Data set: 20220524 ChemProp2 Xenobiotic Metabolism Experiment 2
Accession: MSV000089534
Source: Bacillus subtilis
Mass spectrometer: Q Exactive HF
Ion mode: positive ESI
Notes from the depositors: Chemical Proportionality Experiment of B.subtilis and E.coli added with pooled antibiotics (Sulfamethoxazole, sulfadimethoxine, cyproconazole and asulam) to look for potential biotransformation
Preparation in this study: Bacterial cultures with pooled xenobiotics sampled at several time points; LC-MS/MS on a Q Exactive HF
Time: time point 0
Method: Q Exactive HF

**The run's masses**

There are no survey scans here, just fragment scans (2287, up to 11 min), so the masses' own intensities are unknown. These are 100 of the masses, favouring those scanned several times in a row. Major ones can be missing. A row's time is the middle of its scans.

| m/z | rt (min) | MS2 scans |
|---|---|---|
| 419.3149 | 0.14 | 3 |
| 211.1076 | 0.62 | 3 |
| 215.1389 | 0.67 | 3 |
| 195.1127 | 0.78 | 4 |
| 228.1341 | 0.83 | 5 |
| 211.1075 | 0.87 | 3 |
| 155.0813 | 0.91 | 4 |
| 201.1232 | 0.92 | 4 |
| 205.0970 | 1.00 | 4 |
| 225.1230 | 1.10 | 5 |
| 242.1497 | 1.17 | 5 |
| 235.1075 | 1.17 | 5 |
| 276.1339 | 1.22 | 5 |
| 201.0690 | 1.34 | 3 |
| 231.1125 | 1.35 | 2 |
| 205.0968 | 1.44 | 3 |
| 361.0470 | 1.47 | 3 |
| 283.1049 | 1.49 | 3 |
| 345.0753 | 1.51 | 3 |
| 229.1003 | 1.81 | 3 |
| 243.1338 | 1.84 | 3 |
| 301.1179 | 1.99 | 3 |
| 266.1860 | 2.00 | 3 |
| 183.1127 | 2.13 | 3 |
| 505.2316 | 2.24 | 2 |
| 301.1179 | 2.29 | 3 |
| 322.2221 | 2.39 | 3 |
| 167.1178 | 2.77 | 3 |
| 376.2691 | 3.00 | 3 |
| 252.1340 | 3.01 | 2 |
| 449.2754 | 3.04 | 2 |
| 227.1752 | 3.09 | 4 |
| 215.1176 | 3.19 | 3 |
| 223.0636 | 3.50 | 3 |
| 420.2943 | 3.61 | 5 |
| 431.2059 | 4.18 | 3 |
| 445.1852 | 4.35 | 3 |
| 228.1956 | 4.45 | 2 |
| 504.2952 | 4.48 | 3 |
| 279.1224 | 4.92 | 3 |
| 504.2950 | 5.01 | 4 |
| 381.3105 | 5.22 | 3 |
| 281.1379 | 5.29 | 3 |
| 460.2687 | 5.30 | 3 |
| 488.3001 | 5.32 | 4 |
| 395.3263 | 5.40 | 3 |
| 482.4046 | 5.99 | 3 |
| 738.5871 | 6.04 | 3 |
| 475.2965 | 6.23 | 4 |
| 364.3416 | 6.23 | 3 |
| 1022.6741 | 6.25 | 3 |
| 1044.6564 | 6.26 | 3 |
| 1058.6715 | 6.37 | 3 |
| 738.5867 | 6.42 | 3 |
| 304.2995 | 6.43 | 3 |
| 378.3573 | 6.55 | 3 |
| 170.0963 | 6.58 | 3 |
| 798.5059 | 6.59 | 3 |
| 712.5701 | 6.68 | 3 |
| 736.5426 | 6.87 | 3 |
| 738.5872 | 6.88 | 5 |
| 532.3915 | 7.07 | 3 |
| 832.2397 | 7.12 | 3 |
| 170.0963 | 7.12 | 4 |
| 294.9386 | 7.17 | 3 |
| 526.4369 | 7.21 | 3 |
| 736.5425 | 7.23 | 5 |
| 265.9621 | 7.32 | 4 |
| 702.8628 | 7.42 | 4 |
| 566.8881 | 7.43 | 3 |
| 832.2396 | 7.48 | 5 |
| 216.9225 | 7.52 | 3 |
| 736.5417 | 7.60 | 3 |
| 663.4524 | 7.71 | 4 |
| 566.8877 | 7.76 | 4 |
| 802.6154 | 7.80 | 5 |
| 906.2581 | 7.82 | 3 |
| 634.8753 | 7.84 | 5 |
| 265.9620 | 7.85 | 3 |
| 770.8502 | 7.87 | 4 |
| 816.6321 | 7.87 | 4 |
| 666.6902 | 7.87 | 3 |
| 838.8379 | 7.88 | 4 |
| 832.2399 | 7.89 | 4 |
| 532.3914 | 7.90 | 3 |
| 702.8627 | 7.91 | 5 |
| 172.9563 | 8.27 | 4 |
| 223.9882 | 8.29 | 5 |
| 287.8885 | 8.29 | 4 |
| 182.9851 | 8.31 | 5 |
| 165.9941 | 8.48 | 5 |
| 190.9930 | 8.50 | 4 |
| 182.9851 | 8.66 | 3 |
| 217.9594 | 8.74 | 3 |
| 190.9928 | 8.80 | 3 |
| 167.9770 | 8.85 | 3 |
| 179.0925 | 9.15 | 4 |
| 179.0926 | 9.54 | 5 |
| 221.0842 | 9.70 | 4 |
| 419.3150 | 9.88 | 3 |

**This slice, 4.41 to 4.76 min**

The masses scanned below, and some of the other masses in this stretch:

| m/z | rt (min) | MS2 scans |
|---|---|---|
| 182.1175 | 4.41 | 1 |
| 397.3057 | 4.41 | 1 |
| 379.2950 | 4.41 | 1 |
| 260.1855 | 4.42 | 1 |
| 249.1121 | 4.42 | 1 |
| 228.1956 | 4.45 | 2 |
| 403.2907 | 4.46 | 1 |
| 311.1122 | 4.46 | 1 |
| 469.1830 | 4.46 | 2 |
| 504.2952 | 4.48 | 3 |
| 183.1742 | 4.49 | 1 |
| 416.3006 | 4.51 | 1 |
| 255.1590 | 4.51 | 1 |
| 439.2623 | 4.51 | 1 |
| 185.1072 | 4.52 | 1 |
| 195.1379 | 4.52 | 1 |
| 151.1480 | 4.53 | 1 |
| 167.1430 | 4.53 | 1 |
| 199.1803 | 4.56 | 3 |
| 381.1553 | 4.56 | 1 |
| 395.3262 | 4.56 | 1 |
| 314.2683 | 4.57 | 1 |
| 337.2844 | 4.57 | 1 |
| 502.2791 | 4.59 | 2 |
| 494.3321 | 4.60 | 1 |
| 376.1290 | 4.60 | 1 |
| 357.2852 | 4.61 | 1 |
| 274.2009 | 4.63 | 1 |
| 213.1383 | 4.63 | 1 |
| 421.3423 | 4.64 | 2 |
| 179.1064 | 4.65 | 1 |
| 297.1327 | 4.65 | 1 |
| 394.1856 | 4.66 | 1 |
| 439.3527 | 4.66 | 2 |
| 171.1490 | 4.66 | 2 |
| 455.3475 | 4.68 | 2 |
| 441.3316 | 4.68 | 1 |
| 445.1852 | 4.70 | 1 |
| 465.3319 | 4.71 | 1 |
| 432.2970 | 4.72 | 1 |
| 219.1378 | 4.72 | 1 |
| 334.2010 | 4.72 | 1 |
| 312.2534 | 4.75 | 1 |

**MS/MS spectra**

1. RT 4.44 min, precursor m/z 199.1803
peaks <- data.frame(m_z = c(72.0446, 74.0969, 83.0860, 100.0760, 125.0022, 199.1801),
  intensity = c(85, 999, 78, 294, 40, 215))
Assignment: C11H23N2O+; most likely C11H22N2O as [M+H]+. No structure assigned. Estimated probability 0.95.
Ranked candidates for C11H22N2O [M+H]+:
- 3-cyclohexyl-1,1-diethylurea, CCN(CC)C(=O)NC1CCCCC1 0.20
- something else 0.80

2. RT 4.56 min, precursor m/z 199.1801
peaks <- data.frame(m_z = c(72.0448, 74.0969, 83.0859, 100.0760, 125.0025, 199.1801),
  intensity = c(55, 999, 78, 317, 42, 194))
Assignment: C11H23N2O+; most likely C11H22N2O as [M+H]+. No structure assigned. Estimated probability 0.96.
Ranked candidates for C11H22N2O [M+H]+:
- 3-cyclohexyl-1,1-diethylurea, CCN(CC)C(=O)NC1CCCCC1 0.20
- something else 0.80

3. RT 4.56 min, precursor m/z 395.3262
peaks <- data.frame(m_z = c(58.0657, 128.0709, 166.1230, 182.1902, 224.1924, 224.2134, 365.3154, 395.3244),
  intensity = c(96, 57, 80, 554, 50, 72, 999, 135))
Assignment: Ion formula C23H43N2O3+; adduct and structure open. Estimated probability 0.97.

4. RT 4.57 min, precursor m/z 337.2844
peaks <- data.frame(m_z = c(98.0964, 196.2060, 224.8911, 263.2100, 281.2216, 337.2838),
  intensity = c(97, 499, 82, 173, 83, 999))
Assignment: Losses from the precursor: C4H8 to 281.2216. Tentative composition C20H37N2O2+. Estimated probability 0.59.

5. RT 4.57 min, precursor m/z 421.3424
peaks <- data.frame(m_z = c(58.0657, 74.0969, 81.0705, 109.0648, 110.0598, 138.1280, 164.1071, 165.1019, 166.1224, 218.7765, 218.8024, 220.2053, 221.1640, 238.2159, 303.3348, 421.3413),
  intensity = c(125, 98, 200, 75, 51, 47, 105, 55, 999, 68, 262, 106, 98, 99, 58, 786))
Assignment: [M+H]+ of C25H44N2O3; a weak lead is CC1(C)CC2(CC(C)(C)N1)OC1(CCCCCCCCCCC1)N(CC1CO1)C2=O or something close to it. Estimated probability 0.50.
Ranked candidates for C25H44N2O3 [M+H]+:
- CC1(C)CC2(CC(C)(C)N1)OC1(CCCCCCCCCCC1)N(CC1CO1)C2=O 0.40
- CC1(C)CC2(CN(CC3CO3)C3(CCCCCCCCCCC3)O2)C(=O)C(C)(C)N1 0.16
- something else 0.44

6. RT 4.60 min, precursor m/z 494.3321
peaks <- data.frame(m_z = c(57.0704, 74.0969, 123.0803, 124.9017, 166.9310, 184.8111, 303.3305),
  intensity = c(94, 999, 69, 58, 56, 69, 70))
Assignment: Low-mass fragments fit 123.0803 C8H11O+, 74.0969 C4H12N+. Formula candidates: C24H48NO9+ 0.39. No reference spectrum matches.

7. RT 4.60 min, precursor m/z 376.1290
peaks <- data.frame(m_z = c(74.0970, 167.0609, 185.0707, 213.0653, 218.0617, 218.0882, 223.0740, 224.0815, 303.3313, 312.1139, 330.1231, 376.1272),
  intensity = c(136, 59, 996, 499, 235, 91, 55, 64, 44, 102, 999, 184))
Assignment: C21H18N3O4+; most likely C21H17N3O4 as [M+H]+. No structure assigned. Estimated probability 0.98.
Ranked candidates for C21H17N3O4 [M+H]+:
- O=C(NC(Cc1ccc(O)cc1)C(=O)O)c1nccc2c1[nH]c1ccccc12 (in silico) 0.16
- O=C(NC(Cc1ccc(O)cc1)C(=O)O)c1cc2c(cn1)[nH]c1ccccc12 0.11
- something else 0.73

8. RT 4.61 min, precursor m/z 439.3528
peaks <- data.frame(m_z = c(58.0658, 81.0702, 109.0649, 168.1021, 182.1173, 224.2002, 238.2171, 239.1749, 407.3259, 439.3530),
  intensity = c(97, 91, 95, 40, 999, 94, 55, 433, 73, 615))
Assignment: Tentative composition C25H47N2O4+. Estimated probability 0.73.

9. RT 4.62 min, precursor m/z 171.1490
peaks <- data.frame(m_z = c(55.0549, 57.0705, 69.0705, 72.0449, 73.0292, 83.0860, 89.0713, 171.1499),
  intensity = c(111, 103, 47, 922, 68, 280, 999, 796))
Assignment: C9H19N2O+; most likely C9H18N2O as [M+H]+. No structure assigned. Estimated probability 0.96.
Ranked candidates for C9H18N2O [M+H]+:
- 3-Cyclohexyl-1,1-dimethylurea, CN(C)C(=O)NC1CCCCC1 0.36
- something else 0.64

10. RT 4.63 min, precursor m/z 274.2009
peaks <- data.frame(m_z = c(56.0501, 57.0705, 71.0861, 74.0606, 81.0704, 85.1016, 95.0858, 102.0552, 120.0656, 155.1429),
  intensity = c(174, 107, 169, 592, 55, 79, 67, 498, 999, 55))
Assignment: C14H28NO4+; most likely C14H27NO4 as [M+H]+. No structure assigned. Estimated probability 1.00. Likely class: Carboxylic acids and derivatives.
Ranked candidates for C14H27NO4 [M+H]+:
- Thr-C10:0, CCCCCCCCCC(=O)NC(C(=O)O)C(C)O (in silico) 0.11
- something else 0.89

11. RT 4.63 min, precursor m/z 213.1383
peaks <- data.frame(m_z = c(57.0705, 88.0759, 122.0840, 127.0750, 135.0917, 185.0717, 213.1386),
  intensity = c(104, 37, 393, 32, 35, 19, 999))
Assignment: C14H17N2+; most likely C14H16N2 as [M+H]+. No structure assigned. Estimated probability 0.93.

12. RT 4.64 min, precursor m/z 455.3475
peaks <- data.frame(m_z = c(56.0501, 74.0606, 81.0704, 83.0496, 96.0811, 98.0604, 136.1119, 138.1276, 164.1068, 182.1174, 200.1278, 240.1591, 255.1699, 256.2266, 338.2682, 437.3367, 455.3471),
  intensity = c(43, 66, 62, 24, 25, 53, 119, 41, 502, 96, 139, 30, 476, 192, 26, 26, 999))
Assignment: Ion formula C25H47N2O5+; adduct and structure open. Estimated probability 0.98.

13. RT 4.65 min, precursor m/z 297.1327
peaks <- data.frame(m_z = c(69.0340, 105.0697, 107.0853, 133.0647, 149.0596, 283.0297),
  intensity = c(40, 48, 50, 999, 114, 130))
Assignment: C15H21O6+; most likely C15H20O6 as [M+H]+. No structure assigned. Estimated probability 0.92.

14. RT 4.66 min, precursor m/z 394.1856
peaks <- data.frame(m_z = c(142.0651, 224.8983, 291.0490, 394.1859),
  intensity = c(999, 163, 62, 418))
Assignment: Tentative composition C20H28NO7+. Estimated probability 0.50.

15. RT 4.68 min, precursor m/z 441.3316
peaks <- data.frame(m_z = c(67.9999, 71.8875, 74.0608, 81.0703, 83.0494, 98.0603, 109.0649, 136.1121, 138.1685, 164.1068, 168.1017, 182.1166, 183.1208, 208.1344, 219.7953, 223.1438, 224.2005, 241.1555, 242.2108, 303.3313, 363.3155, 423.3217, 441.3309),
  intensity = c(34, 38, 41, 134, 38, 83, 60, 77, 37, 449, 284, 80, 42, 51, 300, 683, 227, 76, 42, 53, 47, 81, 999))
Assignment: Losses from the precursor: H2O to 423.3217. Tentative composition C24H45N2O5+. Estimated probability 0.65.

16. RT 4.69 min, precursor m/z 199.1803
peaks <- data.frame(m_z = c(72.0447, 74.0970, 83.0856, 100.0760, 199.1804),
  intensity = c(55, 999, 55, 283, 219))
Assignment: C11H23N2O+; most likely C11H22N2O as [M+H]+. No structure assigned. Estimated probability 0.96.
Ranked candidates for C11H22N2O [M+H]+:
- 3-cyclohexyl-1,1-diethylurea, CCN(CC)C(=O)NC1CCCCC1 0.20
- something else 0.80

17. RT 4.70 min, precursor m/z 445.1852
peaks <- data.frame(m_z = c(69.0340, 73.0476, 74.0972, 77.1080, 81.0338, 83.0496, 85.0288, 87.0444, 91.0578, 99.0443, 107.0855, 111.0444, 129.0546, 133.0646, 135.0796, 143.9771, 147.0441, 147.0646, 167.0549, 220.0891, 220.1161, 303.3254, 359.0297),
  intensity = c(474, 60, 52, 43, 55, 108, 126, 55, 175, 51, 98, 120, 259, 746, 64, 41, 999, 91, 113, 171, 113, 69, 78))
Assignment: C24H29O8+; most likely C24H28O8 as [M+H]+. No structure assigned. Estimated probability 0.79.

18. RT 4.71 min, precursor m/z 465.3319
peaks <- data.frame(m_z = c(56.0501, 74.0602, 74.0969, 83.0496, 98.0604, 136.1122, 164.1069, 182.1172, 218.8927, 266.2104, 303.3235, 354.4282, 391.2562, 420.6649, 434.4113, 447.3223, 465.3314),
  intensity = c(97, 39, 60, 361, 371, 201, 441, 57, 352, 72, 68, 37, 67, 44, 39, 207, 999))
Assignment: Ion formula C26H45N2O5+; adduct and structure open. Estimated probability 0.92.

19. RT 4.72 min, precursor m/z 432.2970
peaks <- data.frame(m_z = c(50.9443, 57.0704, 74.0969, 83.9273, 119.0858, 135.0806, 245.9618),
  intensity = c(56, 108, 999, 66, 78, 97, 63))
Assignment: Low-mass fragments fit 135.0806 C9H11O+, 119.0858 C9H11+, 74.0969 C4H12N+, 57.0704 C4H9+. No confident formula. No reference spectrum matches.

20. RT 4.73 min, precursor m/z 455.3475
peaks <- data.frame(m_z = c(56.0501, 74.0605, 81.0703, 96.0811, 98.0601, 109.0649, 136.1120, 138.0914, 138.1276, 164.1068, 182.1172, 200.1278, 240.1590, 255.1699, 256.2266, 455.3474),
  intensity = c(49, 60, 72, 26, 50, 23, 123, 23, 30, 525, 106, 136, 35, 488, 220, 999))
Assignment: Ion formula C25H47N2O5+; adduct and structure open. Estimated probability 0.98.

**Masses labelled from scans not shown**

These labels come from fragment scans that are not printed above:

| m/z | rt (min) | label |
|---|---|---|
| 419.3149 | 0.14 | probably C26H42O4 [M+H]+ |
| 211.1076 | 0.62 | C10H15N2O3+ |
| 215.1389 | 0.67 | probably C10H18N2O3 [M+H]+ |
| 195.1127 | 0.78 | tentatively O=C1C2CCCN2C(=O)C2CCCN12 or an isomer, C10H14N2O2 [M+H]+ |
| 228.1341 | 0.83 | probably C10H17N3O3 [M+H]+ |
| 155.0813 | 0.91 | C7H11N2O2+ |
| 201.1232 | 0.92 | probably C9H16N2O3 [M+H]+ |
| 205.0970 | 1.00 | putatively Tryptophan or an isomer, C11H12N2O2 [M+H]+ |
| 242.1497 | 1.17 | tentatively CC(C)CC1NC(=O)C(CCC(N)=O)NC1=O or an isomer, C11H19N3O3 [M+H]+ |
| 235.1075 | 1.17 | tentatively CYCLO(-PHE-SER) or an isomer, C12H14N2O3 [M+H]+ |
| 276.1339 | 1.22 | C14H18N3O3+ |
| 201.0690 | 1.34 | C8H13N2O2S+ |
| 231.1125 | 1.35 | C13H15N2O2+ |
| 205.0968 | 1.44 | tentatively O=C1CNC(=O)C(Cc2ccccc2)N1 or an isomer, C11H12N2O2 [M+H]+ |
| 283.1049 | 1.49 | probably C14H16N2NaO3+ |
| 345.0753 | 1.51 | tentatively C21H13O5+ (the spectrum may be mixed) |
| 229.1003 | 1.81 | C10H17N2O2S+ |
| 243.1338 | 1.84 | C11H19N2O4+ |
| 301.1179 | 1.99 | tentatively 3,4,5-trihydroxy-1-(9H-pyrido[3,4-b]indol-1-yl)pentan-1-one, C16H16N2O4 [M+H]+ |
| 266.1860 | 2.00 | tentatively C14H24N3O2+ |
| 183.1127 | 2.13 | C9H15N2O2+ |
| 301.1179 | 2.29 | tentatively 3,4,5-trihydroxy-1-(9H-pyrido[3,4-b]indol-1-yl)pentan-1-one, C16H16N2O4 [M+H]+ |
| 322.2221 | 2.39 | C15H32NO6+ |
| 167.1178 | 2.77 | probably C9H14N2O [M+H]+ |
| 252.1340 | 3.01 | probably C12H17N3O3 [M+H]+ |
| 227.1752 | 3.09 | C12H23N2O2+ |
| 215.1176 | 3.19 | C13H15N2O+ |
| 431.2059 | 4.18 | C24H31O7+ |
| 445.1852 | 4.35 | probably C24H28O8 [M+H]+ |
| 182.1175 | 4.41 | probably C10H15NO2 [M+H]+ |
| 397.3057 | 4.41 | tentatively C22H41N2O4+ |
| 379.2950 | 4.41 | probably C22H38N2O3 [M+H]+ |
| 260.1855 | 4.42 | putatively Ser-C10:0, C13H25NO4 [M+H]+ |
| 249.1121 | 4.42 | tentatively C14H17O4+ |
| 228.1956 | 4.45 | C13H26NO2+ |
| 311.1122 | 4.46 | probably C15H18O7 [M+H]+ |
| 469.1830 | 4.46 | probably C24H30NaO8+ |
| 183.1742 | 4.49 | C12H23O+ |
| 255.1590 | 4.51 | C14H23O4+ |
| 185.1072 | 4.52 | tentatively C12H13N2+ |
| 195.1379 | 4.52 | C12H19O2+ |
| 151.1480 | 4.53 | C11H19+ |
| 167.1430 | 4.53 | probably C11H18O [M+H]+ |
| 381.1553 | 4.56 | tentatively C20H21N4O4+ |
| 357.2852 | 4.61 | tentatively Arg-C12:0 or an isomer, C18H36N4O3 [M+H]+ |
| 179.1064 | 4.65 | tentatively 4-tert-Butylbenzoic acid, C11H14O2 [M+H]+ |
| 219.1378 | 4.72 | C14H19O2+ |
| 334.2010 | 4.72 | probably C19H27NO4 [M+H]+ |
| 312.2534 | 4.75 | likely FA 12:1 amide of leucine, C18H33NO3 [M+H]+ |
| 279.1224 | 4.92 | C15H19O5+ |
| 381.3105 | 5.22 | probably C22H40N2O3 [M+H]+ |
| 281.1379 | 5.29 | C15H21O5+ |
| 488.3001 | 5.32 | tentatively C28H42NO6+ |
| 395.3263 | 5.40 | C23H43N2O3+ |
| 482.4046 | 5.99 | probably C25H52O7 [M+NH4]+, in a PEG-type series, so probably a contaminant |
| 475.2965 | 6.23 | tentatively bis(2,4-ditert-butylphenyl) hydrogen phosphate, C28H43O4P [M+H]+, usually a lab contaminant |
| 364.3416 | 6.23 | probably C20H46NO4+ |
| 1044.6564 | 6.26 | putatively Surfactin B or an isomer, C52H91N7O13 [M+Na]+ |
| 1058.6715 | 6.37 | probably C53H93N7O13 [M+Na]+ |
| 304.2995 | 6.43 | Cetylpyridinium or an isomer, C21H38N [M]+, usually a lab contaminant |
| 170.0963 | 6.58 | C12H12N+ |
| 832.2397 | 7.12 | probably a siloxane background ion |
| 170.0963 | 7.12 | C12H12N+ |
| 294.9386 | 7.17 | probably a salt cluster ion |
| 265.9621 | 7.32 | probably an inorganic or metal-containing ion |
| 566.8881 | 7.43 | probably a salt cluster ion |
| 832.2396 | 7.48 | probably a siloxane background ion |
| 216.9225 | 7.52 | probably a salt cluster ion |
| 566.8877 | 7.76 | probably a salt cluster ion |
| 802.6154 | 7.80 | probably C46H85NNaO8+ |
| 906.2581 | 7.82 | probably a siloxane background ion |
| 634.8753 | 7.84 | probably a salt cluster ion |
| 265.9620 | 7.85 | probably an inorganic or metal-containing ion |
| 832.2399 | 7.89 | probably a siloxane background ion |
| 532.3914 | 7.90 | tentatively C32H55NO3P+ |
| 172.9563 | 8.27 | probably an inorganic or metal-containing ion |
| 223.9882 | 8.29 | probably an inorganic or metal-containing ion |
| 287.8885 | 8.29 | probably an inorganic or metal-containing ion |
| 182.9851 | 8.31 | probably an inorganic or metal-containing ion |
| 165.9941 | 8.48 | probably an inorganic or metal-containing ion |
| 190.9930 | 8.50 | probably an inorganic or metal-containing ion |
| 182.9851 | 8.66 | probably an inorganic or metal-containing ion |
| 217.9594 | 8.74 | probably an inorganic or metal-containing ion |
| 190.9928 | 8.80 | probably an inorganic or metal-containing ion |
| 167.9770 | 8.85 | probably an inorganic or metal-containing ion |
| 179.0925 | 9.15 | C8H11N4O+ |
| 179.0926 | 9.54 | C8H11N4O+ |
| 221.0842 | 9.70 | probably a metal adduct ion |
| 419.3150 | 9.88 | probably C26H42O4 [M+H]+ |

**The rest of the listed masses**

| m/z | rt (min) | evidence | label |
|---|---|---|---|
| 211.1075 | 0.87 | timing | probably [M+H-NH3]+ of the molecule that gives 228.1341 (C10H17N3O3) |
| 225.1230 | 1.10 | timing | probably [M+H-NH3]+ of the molecule that gives 242.1497 (tentatively CC(C)CC1NC(=O)C(CCC(N)=O)NC1=O or an isomer) |
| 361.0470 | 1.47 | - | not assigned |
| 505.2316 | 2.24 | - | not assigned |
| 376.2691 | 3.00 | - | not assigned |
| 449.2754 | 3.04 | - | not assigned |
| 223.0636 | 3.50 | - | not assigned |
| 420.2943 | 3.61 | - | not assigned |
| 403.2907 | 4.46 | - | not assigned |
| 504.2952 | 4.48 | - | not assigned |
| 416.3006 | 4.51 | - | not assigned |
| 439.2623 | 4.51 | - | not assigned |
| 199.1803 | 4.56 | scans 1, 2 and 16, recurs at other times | probably C11H22N2O [M+H]+ (perhaps background, or a peak's tail) |
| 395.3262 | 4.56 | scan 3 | C23H43N2O3+ |
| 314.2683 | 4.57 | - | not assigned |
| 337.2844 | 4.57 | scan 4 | tentatively C20H37N2O2+ |
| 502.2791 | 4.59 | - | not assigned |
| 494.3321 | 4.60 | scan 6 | not assigned |
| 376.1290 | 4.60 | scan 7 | probably C21H17N3O4 [M+H]+ |
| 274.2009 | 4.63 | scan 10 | probably C14H27NO4 [M+H]+ |
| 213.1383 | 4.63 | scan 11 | probably C14H16N2 [M+H]+ |
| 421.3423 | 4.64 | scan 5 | tentatively CC1(C)CC2(CC(C)(C)N1)OC1(CCCCCCCCCCC1)N(CC1CO1)C2=O or an isomer, C25H44N2O3 [M+H]+ |
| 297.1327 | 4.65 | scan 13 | probably C15H20O6 [M+H]+ |
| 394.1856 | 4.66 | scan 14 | tentatively C20H28NO7+ |
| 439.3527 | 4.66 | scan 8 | tentatively C25H47N2O4+ |
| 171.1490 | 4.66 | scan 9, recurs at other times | probably C9H18N2O [M+H]+ (perhaps background, or a peak's tail) |
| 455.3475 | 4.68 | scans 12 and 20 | C25H47N2O5+ |
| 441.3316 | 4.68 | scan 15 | tentatively C24H45N2O5+ |
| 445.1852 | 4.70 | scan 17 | probably C24H28O8 [M+H]+ |
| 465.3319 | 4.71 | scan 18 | C26H45N2O5+ |
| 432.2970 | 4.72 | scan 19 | not assigned |
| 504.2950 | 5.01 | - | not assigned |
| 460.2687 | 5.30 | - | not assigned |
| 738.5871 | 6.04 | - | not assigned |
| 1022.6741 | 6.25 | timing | probably [M+H]+ of the molecule that gives 1044.6564 (putatively Surfactin B or an isomer) |
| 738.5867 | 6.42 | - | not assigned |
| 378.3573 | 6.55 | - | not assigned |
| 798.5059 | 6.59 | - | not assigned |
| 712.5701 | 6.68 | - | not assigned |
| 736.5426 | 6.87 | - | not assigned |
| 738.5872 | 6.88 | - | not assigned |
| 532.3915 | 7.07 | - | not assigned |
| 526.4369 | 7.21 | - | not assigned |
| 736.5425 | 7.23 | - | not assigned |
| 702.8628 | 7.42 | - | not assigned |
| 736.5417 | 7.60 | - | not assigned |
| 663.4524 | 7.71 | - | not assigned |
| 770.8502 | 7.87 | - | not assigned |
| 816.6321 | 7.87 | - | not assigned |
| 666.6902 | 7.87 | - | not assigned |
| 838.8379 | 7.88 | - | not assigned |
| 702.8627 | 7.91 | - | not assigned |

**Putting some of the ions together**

- At 0.83 min, 2 masses probably come from one molecule, C10H17N3O3: 228.1341 [M+H]+ and 211.1075 [M+H-NH3]+.
- At 1.17 min, 2 masses probably come from one molecule, tentatively CC(C)CC1NC(=O)C(CCC(N)=O)NC1=O or an isomer (C11H19N3O3): 242.1497 [M+H]+ and 225.1230 [M+H-NH3]+.
- At 6.26 min, 2 masses probably come from one molecule, putatively Surfactin B or an isomer (C52H91N7O13): 1044.6564 [M+Na]+ and 1022.6741 [M+H]+.